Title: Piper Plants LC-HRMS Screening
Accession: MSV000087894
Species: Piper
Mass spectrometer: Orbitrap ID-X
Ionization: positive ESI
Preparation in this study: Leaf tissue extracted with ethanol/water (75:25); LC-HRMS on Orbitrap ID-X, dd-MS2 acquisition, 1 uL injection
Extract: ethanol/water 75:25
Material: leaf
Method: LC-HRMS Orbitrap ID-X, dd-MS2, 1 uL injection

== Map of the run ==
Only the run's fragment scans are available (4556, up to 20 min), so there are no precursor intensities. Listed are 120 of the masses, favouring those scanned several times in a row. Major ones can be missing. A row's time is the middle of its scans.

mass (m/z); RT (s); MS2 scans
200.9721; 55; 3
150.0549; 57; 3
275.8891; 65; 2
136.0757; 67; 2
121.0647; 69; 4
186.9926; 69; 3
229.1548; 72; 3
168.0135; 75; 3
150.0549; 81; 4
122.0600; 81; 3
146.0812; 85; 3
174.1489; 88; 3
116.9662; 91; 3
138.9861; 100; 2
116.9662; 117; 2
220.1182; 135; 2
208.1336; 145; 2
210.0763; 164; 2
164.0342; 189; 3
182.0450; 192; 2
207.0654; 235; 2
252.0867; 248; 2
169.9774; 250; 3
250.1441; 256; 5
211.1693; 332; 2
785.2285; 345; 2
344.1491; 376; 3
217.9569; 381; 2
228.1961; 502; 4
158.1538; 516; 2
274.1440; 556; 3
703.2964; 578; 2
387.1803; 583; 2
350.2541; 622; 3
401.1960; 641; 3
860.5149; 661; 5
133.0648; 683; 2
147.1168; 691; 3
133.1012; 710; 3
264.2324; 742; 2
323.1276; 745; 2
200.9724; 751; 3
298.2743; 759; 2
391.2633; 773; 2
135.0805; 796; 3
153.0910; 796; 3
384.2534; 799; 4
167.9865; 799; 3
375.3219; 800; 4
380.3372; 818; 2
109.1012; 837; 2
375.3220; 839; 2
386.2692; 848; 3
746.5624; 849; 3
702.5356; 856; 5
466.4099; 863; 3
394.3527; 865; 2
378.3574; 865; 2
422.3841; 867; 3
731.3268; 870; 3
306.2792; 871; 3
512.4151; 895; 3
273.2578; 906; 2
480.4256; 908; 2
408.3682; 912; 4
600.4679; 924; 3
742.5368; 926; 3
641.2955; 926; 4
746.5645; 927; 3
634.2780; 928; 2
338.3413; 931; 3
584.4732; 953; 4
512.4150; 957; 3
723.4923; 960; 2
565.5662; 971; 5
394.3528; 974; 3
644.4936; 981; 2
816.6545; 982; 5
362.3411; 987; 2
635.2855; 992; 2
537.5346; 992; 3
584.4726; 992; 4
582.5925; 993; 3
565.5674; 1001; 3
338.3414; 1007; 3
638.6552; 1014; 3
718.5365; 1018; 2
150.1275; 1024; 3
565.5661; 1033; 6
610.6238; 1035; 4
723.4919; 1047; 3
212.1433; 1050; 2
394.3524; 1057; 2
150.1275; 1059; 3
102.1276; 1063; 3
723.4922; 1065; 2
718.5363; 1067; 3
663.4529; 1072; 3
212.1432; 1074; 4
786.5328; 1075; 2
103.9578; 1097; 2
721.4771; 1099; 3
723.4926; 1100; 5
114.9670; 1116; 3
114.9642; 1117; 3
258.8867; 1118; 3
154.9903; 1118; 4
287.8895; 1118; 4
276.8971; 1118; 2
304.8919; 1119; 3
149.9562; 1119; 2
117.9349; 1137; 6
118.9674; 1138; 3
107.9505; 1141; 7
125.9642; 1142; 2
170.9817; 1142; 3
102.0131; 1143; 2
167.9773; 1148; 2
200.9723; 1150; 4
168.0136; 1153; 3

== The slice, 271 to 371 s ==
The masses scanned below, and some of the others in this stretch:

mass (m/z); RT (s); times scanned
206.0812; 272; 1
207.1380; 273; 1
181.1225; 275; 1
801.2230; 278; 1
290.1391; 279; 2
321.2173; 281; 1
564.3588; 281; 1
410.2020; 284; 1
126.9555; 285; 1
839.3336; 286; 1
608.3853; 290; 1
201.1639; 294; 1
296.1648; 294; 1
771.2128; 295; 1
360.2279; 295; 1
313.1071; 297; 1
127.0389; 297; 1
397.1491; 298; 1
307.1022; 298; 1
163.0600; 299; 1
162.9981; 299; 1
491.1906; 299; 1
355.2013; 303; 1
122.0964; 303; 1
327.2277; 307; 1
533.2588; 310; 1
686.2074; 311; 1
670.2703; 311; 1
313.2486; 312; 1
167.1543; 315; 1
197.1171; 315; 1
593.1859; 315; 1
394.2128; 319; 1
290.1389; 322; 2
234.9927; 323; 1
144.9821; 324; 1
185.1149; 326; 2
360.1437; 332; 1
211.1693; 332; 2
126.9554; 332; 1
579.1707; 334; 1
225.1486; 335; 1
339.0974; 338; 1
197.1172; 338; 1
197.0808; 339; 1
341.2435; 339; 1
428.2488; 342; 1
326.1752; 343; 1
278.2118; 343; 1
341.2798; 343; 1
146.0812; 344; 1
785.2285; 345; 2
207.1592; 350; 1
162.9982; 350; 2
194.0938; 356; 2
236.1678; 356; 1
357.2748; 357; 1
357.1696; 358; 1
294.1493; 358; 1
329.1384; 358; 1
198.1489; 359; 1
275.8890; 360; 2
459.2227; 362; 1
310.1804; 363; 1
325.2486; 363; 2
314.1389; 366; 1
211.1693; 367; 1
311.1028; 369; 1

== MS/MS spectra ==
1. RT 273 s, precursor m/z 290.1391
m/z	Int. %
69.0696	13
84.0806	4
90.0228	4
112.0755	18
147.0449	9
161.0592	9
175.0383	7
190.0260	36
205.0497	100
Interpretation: Tentatively COc1cc2c(cc1C=CC(=O)N1CCCCC1)OCO2 or a related isomer (C16H19NO4, [M+H]+). (p = 0.52).
Structure candidates for C16H19NO4 [M+H]+, most likely first:
- COc1cc2c(cc1C=CC(=O)N1CCCCC1)OCO2 40%
- COc1cc(C=CC(=O)N2CCCCC2)cc2c1OCO2 4%
- none of these 56%
Peak formulas, by exact mass:
- 69.0696: C5H9+
- 84.0806: C5H10N+
- 112.0755: C6H10NO+ (loss of C10H10O3)
- 161.0592: C10H9O2+ (loss of C6H11NO2)
- 175.0383: C10H7O3+ (loss of C6H13NO)
- 190.0260: C10H6O4+•
- 205.0497: C11H9O4+ (loss of C5H11N)

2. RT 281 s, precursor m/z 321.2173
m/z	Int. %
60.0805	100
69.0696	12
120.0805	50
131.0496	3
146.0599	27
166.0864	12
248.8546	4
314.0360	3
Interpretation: Tentative composition C18H29N2O3+. (p = 0.58).
Peak formulas, by exact mass:
- 60.0805: C3H10N+
- 69.0696: C5H9+
- 120.0805: C8H10N+
- 146.0599: C9H8NO+ (loss of C9H21NO2)
- 166.0864: C9H12NO2+ (loss of C9H17NO)

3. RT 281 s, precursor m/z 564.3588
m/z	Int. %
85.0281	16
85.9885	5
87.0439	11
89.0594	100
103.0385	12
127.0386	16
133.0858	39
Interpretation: [M+NH4]+ of C24H50O13: dodecaethylene glycol, OCCOCCOCCOCCOCCOCCOCCOCCOCCOCCOCCOCCO. (p = 0.92). Class: Organooxygen compounds.
Structure candidates for C24H50O13 [M+NH4]+, most likely first:
- dodecaethylene glycol, OCCOCCOCCOCCOCCOCCOCCOCCOCCOCCOCCOCCO 92%
- none of these 8%
Peak formulas, by exact mass:
- 85.0281: C4H5O2+
- 87.0439: C4H7O2+
- 89.0594: C4H9O2+ (piece *CCOCCO)
- 103.0385: C4H7O3+
- 127.0386: C6H7O3+
- 133.0858: C6H13O3+ (piece *CCOCCOCCO)

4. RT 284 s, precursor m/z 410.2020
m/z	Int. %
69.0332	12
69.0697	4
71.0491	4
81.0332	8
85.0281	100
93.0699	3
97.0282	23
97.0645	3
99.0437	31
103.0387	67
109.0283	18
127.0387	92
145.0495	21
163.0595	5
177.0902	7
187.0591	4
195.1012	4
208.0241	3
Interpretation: Ion C17H32NO10+, likely [M+NH4]+ of C17H28O10; structure open. (p = 0.96).
Structure candidates for C17H28O10 [M+NH4]+, most likely first:
- C=C(C)CCOC1OC(COC(=O)CC(C)(O)CC(=O)O)C(O)C(O)C1O (in silico) 17%
- none of these 83%
Peak formulas, by exact mass:
- 69.0332: C4H5O+
- 71.0491: C4H7O+
- 81.0332: C5H5O+
- 85.0281: C4H5O2+
- 97.0282: C5H5O2+
- 99.0437: C5H7O2+
- 103.0387: C4H7O3+
- 109.0283: C6H5O2+
- 127.0387: C6H7O3+
- 145.0495: C6H9O4+
- 163.0595: C6H11O5+
- 177.0902: C11H13O2+
- 187.0591: C8H11O5+

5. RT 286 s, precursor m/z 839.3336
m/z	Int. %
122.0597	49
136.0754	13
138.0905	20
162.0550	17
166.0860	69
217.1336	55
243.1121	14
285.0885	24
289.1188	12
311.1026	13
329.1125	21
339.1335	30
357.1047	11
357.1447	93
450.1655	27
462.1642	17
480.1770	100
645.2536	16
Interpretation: Ion C41H51N4O15+, likely [M+H]+ of C41H50N4O15; structure open. (p = 0.93). Class: Tetrapyrroles and derivatives.
Structure candidates for C41H50N4O15 [M+H]+, most likely first:
- Ep-PxB-2, COC(=O)C1C(=O)c2c([nH]c(Cc3[nH]c(C=O)c(C)c3CCOC3OC(CO)C(O)C(O)C3O)c2C)C1c1[nH]c(C=C2NC(=O)C(C(O)CO)=C2C)c(C)c1CCC(=O)O 11%
- none of these 89%
Peak formulas, by exact mass:
- 122.0597: C7H8NO+
- 136.0754: C8H10NO+
- 138.0905: C8H12NO+
- 162.0550: C9H8NO2+
- 166.0860: C9H12NO2+
- 217.1336: C13H17N2O+
- 243.1121: C14H15N2O2+
- 285.0885: C18H11N3O+•
- 289.1188: C15H17N2O4+
- 311.1026: C17H15N2O4+
- 329.1125: C17H17N2O5+
- 339.1335: C19H19N2O4+
- 357.1447: C19H21N2O5+
- 450.1655: C24H24N3O6+
- 462.1642: C25H24N3O6+

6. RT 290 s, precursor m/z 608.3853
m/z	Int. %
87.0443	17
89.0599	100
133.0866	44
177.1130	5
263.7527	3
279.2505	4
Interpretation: [M+NH4]+ of C26H54O14: HO-PEG13-OH, OCCOCCOCCOCCOCCOCCOCCOCCOCCOCCOCCOCCOCCO. (p = 0.97). Class: Organooxygen compounds.
Structure candidates for C26H54O14 [M+NH4]+, most likely first:
- HO-PEG13-OH, OCCOCCOCCOCCOCCOCCOCCOCCOCCOCCOCCOCCOCCO 97%
- none of these 3%
Peak formulas, by exact mass:
- 87.0443: C4H7O2+
- 89.0599: C4H9O2+ (piece *CCOCCO)
- 133.0866: C6H13O3+ (piece *CCOCCOCCO)

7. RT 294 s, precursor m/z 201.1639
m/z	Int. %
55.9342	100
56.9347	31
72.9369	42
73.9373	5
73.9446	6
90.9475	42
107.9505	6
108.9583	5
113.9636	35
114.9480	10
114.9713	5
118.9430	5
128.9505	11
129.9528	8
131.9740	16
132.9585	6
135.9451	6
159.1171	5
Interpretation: Tentative composition C15H21+. Much of the strong signal is not assigned to this ion.

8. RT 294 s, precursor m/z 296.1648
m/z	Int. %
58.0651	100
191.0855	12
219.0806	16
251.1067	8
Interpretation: Ion C19H22NO2+, likely [M]+ of C19H22NO2; structure open. (p = 0.98). Class: Aporphines.
Structure candidates for C19H22NO2 [M]+, most likely first:
- COc1ccc2c(c1O)-c1cccc3c1C(C2)[N+](C)(C)CC3 14%
- COc1cc2c3c(c1O)-c1ccccc1CC3[N+](C)(C)CC2 (in silico) 12%
- Annonamine, COc1c(O)cc2c3c1-c1ccccc1CC3[N+](C)(C)CC2 8%
- none of these 66%
Peak formulas, by exact mass:
- 58.0651: C3H8N+
- 191.0855: C15H11+ (loss of C4H11NO2)
- 219.0806: C16H11O+
- 251.1067: C17H15O2+ (loss of C2H7N)

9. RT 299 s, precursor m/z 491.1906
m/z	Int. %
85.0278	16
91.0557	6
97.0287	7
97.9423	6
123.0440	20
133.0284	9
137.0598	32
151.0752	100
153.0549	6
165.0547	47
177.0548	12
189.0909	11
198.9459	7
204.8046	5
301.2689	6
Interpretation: Ranked ion formulas (unconfirmed): C25H31O10+, score 0.89. Under C25H31O10+: fragment formulas: 189.0909 C12H13O2+, 177.0548 C10H9O3+, 165.0547 C9H9O3+, 153.0549 C8H9O3+, 151.0752 C9H11O2+, 137.0598 C8H9O2+, 133.0284 C8H5O2+, 123.0440 C7H7O2+, 97.0287 C5H5O2+, 85.0278 C4H5O2+.

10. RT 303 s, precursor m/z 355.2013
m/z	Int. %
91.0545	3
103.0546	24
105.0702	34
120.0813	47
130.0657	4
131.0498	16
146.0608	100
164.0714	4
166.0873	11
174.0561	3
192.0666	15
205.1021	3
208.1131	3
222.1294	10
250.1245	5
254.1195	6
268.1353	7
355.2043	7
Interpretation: Low-mass fragments fit 105.0702 C8H9+, 103.0546 C8H7+.

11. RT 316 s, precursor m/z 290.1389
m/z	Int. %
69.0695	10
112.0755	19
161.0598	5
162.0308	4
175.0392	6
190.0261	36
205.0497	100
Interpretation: Composition C16H20NO4+; not identified further. (p = 1.00).
Peak formulas, by exact mass:
- 69.0695: C5H9+
- 112.0755: C6H10NO+ (loss of C10H10O3)
- 161.0598: C10H9O2+ (loss of C6H11NO2)
- 175.0392: C10H7O3+ (loss of C6H13NO)
- 190.0261: C10H6O4+•
- 205.0497: C11H9O4+ (loss of C5H11N)

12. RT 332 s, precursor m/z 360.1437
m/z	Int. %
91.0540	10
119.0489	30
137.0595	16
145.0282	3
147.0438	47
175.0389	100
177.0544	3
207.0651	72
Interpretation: Composition C19H22NO6+; not identified further. (p = 1.00). Class: Cinnamic acids and derivatives.
Peak formulas, by exact mass:
- 91.0540: C7H7+
- 119.0489: C8H7O+
- 137.0595: C8H9O2+
- 147.0438: C9H7O2+
- 175.0389: C10H7O3+ (loss of C9H15NO3)
- 207.0651: C11H11O4+ (loss of C8H11NO2)

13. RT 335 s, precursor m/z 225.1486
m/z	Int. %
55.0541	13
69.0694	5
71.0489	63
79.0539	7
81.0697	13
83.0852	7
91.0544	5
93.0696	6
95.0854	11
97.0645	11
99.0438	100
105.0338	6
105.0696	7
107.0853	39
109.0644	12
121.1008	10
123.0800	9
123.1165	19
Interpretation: Composition C13H21O3+; not identified further. This ion alone may not settle the call. (p = 0.98).
Peak formulas, by exact mass:
- 55.0541: C4H7+ (loss of C9H14O3)
- 69.0694: C5H9+ (loss of C8H12O3)
- 71.0489: C4H7O+ (loss of C9H14O2)
- 79.0539: C6H7+ (loss of C7H14O3)
- 81.0697: C6H9+ (loss of C7H12O3)
- 83.0852: C6H11+ (loss of C7H10O3)
- 91.0544: C7H7+ (loss of C6H14O3)
- 93.0696: C7H9+ (loss of C6H12O3)
- 95.0854: C7H11+ (loss of C6H10O3)
- 97.0645: C6H9O+ (loss of C7H12O2)
- 99.0438: C5H7O2+ (loss of C8H14O)
- 105.0338: C7H5O+
- 105.0696: C8H9+ (loss of C5H12O3)
- 107.0853: C8H11+ (loss of C5H10O3)
- 109.0644: C7H9O+ (loss of C6H12O2)
- 121.1008: C9H13+ (loss of C4H8O3)
- 123.0800: C8H11O+ (loss of C5H10O2)
- 123.1165: C9H15+ (loss of C4H6O3)

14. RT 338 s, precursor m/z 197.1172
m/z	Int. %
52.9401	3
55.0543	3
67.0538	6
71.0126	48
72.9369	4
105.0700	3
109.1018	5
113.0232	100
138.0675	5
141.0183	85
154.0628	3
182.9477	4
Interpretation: Composition C11H17O3+; not identified further. (p = 0.95).
Structure candidates for C11H16O3 [M+H]+, most likely first:
- Hexyl 2-furoate, CCCCCCOC(=O)c1ccco1 25%
- none of these 75%
Peak formulas, by exact mass:
- 67.0538: C5H7+ (loss of C6H10O3)
- 71.0126: C3H3O2+ (loss of C8H14O)
- 109.1018: C8H13+ (loss of C3H4O3)
- 113.0232: C5H5O3+ (loss of C6H12)

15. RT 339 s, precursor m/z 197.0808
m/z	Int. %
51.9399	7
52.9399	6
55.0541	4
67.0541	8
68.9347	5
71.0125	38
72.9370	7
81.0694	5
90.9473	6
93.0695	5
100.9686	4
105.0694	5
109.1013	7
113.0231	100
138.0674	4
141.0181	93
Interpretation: Ion C10H13O4+, likely [M+H]+ of C10H12O4; structure open. (p = 0.88).
Peak formulas, by exact mass:
- 55.0541: C4H7+ (loss of C6H6O4)
- 67.0541: C5H7+ (loss of C5H6O4)
- 71.0125: C3H3O2+ (loss of C7H10O2)
- 81.0694: C6H9+ (loss of C4H4O4)
- 93.0695: C7H9+ (loss of C3H4O4)
- 105.0694: C8H9+ (loss of C2H4O4)
- 109.1013: C8H13+ (loss of C2O4)
- 113.0231: C5H5O3+ (loss of C5H8O)
- 141.0181: C6H5O4+ (loss of C4H8)

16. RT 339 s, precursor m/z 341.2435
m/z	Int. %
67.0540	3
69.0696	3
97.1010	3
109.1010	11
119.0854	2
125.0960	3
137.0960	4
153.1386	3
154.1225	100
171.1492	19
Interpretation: Ion C18H33N2O4+, likely [M+H]+ of C18H32N2O4; structure open. (p = 0.83).
Peak formulas, by exact mass:
- 109.1010: C8H13+
- 137.0960: C9H13O+
- 154.1225: C9H16NO+ (loss of C9H17NO3)
- 171.1492: C9H19N2O+ (loss of C9H14O3)

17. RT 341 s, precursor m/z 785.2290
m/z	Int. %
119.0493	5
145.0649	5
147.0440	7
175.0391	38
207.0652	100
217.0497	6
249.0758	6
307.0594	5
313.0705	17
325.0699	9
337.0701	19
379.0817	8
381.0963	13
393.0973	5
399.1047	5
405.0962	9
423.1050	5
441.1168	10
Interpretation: Ion C38H41O18+, likely [M+H]+ of C38H40O18; structure open. (p = 1.00). Class: Flavonoids.
Peak formulas, by exact mass:
- 119.0493: C8H7O+
- 145.0649: C10H9O+
- 147.0440: C9H7O2+
- 175.0391: C10H7O3+
- 207.0652: C11H11O4+
- 217.0497: C12H9O4+
- 249.0758: C13H13O5+
- 307.0594: C18H11O5+
- 313.0705: C17H13O6+
- 325.0699: C18H13O6+
- 337.0701: C19H13O6+
- 379.0817: C21H15O7+
- 381.0963: C21H17O7+
- 393.0973: C22H17O7+
- 405.0962: C23H17O7+
- 423.1050: C23H19O8+
- 441.1168: C23H21O9+

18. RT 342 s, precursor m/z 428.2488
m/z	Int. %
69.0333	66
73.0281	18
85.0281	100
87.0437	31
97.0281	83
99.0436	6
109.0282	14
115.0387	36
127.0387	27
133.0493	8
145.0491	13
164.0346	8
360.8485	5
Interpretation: Ion C18H38NO10+, likely [M+NH4]+ of C18H34O10; structure open. (p = 0.94). Class: Fatty Acyls.
Peak formulas, by exact mass:
- 69.0333: C4H5O+
- 73.0281: C3H5O2+
- 85.0281: C4H5O2+
- 87.0437: C4H7O2+
- 97.0281: C5H5O2+
- 99.0436: C5H7O2+
- 109.0282: C6H5O2+
- 115.0387: C5H7O3+
- 127.0387: C6H7O3+
- 133.0493: C5H9O4+
- 145.0491: C6H9O4+
- 164.0346: C8H6NO3+

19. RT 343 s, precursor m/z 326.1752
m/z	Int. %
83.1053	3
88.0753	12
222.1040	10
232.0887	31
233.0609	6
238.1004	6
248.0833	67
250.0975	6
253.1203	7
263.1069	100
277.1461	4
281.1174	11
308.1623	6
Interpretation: Composition C20H24NO3+; not identified further. (p = 0.99).
Peak formulas, by exact mass:
- 88.0753: C4H10NO+
- 232.0887: C17H12O+•
- 248.0833: C17H12O2+•
- 263.1069: C18H15O2+
- 281.1174: C18H17O3+ (loss of C2H7N)

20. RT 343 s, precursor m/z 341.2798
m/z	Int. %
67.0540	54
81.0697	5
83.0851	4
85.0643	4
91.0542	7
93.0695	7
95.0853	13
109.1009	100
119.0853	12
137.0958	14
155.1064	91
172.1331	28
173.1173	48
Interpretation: Tentative composition C19H37N2O3+. (p = 0.75).
Peak formulas, by exact mass:
- 67.0540: C5H7+
- 81.0697: C6H9+
- 83.0851: C6H11+
- 85.0643: C5H9O+
- 91.0542: C7H7+
- 93.0695: C7H9+
- 95.0853: C7H11+
- 109.1009: C8H13+
- 119.0853: C9H11+
- 137.0958: C9H13O+
- 155.1064: C9H15O2+ (loss of C10H22N2O)
- 172.1331: C9H18NO2+ (loss of C10H19NO)
- 173.1173: C9H17O3+ (loss of C10H20N2)

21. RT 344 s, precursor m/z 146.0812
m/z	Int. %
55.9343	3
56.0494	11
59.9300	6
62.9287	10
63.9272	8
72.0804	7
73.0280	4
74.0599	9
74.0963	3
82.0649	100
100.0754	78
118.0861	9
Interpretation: Ion C6H12NO3+, likely [M+H]+ of C6H11NO3; structure open. (p = 0.99). Class: Carboxylic acids and derivatives.
Structure candidates for C6H11NO3 [M+H]+, most likely first:
- CN1CC(O)CC1C(=O)O 37%
- O=C(O)C1CCC(O)CN1 7%
- (4-hydroxy-1-methylpyrrolidin-2-yl) formate, CN1CC(O)CC1OC=O 4%
- none of these 52%
Peak formulas, by exact mass:
- 56.0494: C3H6N+ (loss of C3H6O3)
- 72.0804: C4H10N+ (loss of C2H2O3)
- 74.0599: C3H8NO+ (loss of C3H4O2)
- 82.0649: C5H8N+ (loss of CH2O2 + H2O)
- 100.0754: C5H10NO+ (loss of CH2O2)
- 118.0861: C5H12NO2+ (loss of CO)

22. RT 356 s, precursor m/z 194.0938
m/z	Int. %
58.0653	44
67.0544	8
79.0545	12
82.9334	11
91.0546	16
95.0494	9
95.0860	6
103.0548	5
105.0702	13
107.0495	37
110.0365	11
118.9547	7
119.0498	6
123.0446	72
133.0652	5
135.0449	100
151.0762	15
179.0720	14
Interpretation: Low-mass fragments fit 107.0495 C7H7O+, 105.0702 C8H9+, 95.0494 C6H7O+, 91.0546 C7H7+, 79.0545 C6H7+, 67.0544 C5H7+, 58.0653 C3H8N+. Commonly read as 91.0546 (benzyl or tropylium), though other structures fit.

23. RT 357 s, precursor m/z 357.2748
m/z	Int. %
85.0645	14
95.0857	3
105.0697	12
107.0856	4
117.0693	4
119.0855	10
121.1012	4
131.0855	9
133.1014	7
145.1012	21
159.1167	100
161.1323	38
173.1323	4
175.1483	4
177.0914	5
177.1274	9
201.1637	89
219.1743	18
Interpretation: Ranked ion formulas (unconfirmed): C19H37N2O4+, score 0.28. Low-mass fragments fit 161.1323 C12H17+, 145.1012 C11H13+, 133.1014 C10H13+, 131.0855 C10H11+, 119.0855 C9H11+, 105.0697 C8H9+, 85.0645 C5H9O+.

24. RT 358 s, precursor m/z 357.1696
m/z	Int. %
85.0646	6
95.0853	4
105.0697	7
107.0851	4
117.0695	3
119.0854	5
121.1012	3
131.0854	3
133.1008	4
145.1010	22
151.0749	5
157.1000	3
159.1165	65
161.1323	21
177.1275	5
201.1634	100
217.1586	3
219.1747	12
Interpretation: Tentative composition C21H25O5+. (p = 0.76).
Peak formulas, by exact mass:
- 85.0646: C5H9O+
- 95.0853: C7H11+
- 105.0697: C8H9+
- 119.0854: C9H11+
- 145.1010: C11H13+
- 151.0749: C9H11O2+
- 159.1165: C12H15+ (loss of C9H10O5)
- 161.1323: C12H17+ (loss of C9H8O5)
- 177.1275: C12H17O+ (loss of C9H8O4)
- 201.1634: C15H21+ (loss of C6H4O5)

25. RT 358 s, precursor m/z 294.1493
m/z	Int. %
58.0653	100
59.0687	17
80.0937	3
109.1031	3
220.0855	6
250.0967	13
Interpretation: Tentative composition C19H20NO2+. (p = 0.62).
Peak formulas, by exact mass:
- 58.0653: C3H8N+

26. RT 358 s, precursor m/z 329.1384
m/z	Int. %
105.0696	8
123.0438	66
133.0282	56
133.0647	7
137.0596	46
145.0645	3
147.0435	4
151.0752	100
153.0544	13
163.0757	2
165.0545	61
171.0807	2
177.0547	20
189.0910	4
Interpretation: Composition C19H21O5+; not identified further. (p = 1.00).
Peak formulas, by exact mass:
- 105.0696: C8H9+
- 123.0438: C7H7O2+
- 133.0282: C8H5O2+ (loss of C11H16O3)
- 133.0647: C9H9O+ (loss of C10H12O4)
- 137.0596: C8H9O2+ (loss of C11H12O3)
- 151.0752: C9H11O2+ (loss of C10H10O3)
- 153.0544: C8H9O3+ (loss of C11H12O2)
- 165.0545: C9H9O3+ (loss of C10H12O2)
- 177.0547: C10H9O3+ (loss of C9H12O2)

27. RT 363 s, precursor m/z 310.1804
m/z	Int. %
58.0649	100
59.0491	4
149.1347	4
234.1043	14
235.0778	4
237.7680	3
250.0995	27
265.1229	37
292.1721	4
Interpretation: Composition C20H24NO2+; not identified further. (p = 1.00). Class: 6,6a-secoaporphines.
Peak formulas, by exact mass:
- 58.0649: C3H8N+
- 234.1043: C17H14O+•

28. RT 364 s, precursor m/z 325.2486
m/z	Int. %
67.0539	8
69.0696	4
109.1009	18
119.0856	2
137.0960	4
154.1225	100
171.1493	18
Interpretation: Ion C18H33N2O3+, likely [M+H]+ of C18H32N2O3; structure open. (p = 0.86).
Peak formulas, by exact mass:
- 67.0539: C5H7+
- 109.1009: C8H13+
- 137.0960: C9H13O+ (loss of C9H20N2O2)
- 154.1225: C9H16NO+ (loss of C9H17NO2)
- 171.1493: C9H19N2O+ (loss of C9H14O2)

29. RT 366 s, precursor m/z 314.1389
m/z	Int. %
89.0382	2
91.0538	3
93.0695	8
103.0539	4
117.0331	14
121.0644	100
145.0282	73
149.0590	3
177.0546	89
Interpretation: Level 2: feruloyltyramine | C18H19NO4 | [M+H]+ | c1c(C=CC(=O)NCCc2ccc(O)cc2)ccc(O)c1OC. (Phenols).
Peak formulas, by exact mass:
- 91.0538: C7H7+ benzyl/tropylium
- 93.0695: C7H9+
- 103.0539: C8H7+
- 117.0331: C8H5O+ (loss of C10H15NO3)
- 121.0644: C8H9O+ (piece *CCc1ccc(O)cc1)
- 145.0282: C9H5O2+ (loss of C9H15NO2)
- 149.0590: C9H9O2+ (piece *C=Cc1ccc(O)c(OC)c1)
- 177.0546: C10H9O3+ feruloyl acylium

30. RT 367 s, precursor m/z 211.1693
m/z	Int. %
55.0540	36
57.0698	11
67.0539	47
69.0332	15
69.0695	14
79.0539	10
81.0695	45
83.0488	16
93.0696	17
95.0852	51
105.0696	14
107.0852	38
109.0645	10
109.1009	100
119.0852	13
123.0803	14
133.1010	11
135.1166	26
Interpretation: Composition C13H23O2+; not identified further. (p = 1.00).
Peak formulas, by exact mass:
- 55.0540: C4H7+ (loss of C9H16O2)
- 57.0698: C4H9+ (loss of C9H14O2)
- 67.0539: C5H7+ (loss of C8H16O2)
- 69.0332: C4H5O+ (loss of C9H18O)
- 69.0695: C5H9+ (loss of C8H14O2)
- 79.0539: C6H7+ (loss of C7H16O2)
- 81.0695: C6H9+ (loss of C7H14O2)
- 83.0488: C5H7O+ (loss of C8H16O)
- 93.0696: C7H9+ (loss of C6H14O2)
- 95.0852: C7H11+ (loss of C6H12O2)
- 105.0696: C8H9+
- 107.0852: C8H11+ (loss of C5H12O2)
- 109.0645: C7H9O+ (loss of C6H14O)
- 109.1009: C8H13+ (loss of C5H10O2)
- 123.0803: C8H11O+ (loss of C5H12O)
- 133.1010: C10H13+
- 135.1166: C10H15+ (loss of C3H8O2)

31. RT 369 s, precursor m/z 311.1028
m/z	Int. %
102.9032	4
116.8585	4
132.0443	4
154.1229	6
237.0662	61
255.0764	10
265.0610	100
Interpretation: Ranked ion formulas (unconfirmed): C17H15N2O4+, score 0.87. The first would be C17H14N2O4 as [M+H]+. Under C17H15N2O4+: peaks explained: 265.0610 C15H9N2O3+, 255.0764 C14H11N2O3+, 237.0662 C14H9N2O2+, 132.0443 C8H6NO+. Precursor loses C2H6O to 265.0610.

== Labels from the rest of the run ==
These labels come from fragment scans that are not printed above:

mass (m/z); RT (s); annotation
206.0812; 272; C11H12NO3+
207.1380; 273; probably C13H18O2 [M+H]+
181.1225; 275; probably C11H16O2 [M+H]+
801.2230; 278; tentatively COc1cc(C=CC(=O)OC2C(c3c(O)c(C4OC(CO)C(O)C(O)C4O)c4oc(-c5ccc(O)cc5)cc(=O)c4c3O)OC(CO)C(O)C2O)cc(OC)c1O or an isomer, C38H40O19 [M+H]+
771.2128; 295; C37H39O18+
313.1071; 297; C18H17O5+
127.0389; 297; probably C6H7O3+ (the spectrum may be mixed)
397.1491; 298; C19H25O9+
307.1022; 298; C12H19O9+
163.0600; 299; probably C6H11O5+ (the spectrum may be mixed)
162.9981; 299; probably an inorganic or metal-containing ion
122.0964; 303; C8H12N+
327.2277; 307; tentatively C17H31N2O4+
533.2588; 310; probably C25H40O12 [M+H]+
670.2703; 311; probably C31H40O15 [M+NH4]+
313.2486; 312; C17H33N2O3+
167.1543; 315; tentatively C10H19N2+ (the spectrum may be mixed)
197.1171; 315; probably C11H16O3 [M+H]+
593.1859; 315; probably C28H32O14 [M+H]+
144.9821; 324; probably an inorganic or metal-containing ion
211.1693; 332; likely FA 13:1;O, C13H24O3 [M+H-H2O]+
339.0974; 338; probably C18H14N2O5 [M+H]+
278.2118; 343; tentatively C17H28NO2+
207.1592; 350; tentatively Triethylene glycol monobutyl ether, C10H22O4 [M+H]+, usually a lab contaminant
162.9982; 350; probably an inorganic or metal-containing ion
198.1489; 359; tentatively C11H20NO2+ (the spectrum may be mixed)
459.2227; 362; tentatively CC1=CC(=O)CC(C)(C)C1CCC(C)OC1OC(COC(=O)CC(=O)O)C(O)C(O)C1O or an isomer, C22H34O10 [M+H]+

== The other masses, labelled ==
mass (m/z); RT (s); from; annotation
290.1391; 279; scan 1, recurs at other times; tentatively COc1cc2c(cc1C=CC(=O)N1CCCCC1)OCO2 or an isomer, C16H19NO4 [M+H]+ (perhaps background, or a peak's tail)
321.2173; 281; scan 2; tentatively C18H29N2O3+
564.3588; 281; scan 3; dodecaethylene glycol, C24H50O13 [M+NH4]+, usually a lab contaminant
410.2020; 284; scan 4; probably C17H28O10 [M+NH4]+
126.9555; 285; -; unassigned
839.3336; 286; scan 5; probably C41H50N4O15 [M+H]+
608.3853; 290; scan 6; HO-PEG13-OH, C26H54O14 [M+NH4]+, usually a lab contaminant
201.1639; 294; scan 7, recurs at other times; tentatively C15H21+ (the spectrum may be mixed) (perhaps background, or a peak's tail)
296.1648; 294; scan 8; probably C19H22NO2 [M]+
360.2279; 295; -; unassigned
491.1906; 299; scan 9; unassigned
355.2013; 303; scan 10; unassigned
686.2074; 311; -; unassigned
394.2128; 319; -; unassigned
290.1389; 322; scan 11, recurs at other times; C16H20NO4+ (perhaps background, or a peak's tail)
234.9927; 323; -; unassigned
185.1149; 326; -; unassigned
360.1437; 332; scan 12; C19H22NO6+
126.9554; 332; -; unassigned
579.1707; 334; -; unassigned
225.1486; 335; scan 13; probably C13H21O3+
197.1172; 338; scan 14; C11H17O3+
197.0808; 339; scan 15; probably C10H12O4 [M+H]+
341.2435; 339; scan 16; probably C18H32N2O4 [M+H]+
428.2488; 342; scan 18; probably C18H34O10 [M+NH4]+
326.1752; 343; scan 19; C20H24NO3+
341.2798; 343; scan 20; tentatively C19H37N2O3+
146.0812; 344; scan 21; probably C6H11NO3 [M+H]+
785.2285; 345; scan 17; probably C38H40O18 [M+H]+
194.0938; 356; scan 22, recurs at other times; unassigned (perhaps background, or a peak's tail)
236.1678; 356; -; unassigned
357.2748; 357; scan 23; unassigned
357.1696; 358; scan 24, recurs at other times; tentatively C21H25O5+ (perhaps background, or a peak's tail)
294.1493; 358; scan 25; tentatively C19H20NO2+
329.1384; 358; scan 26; C19H21O5+
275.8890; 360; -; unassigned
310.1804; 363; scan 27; C20H24NO2+
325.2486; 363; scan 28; probably C18H32N2O3 [M+H]+
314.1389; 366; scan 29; putatively feruloyltyramine, C18H19NO4 [M+H]+
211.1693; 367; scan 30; C13H23O2+
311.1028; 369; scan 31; unassigned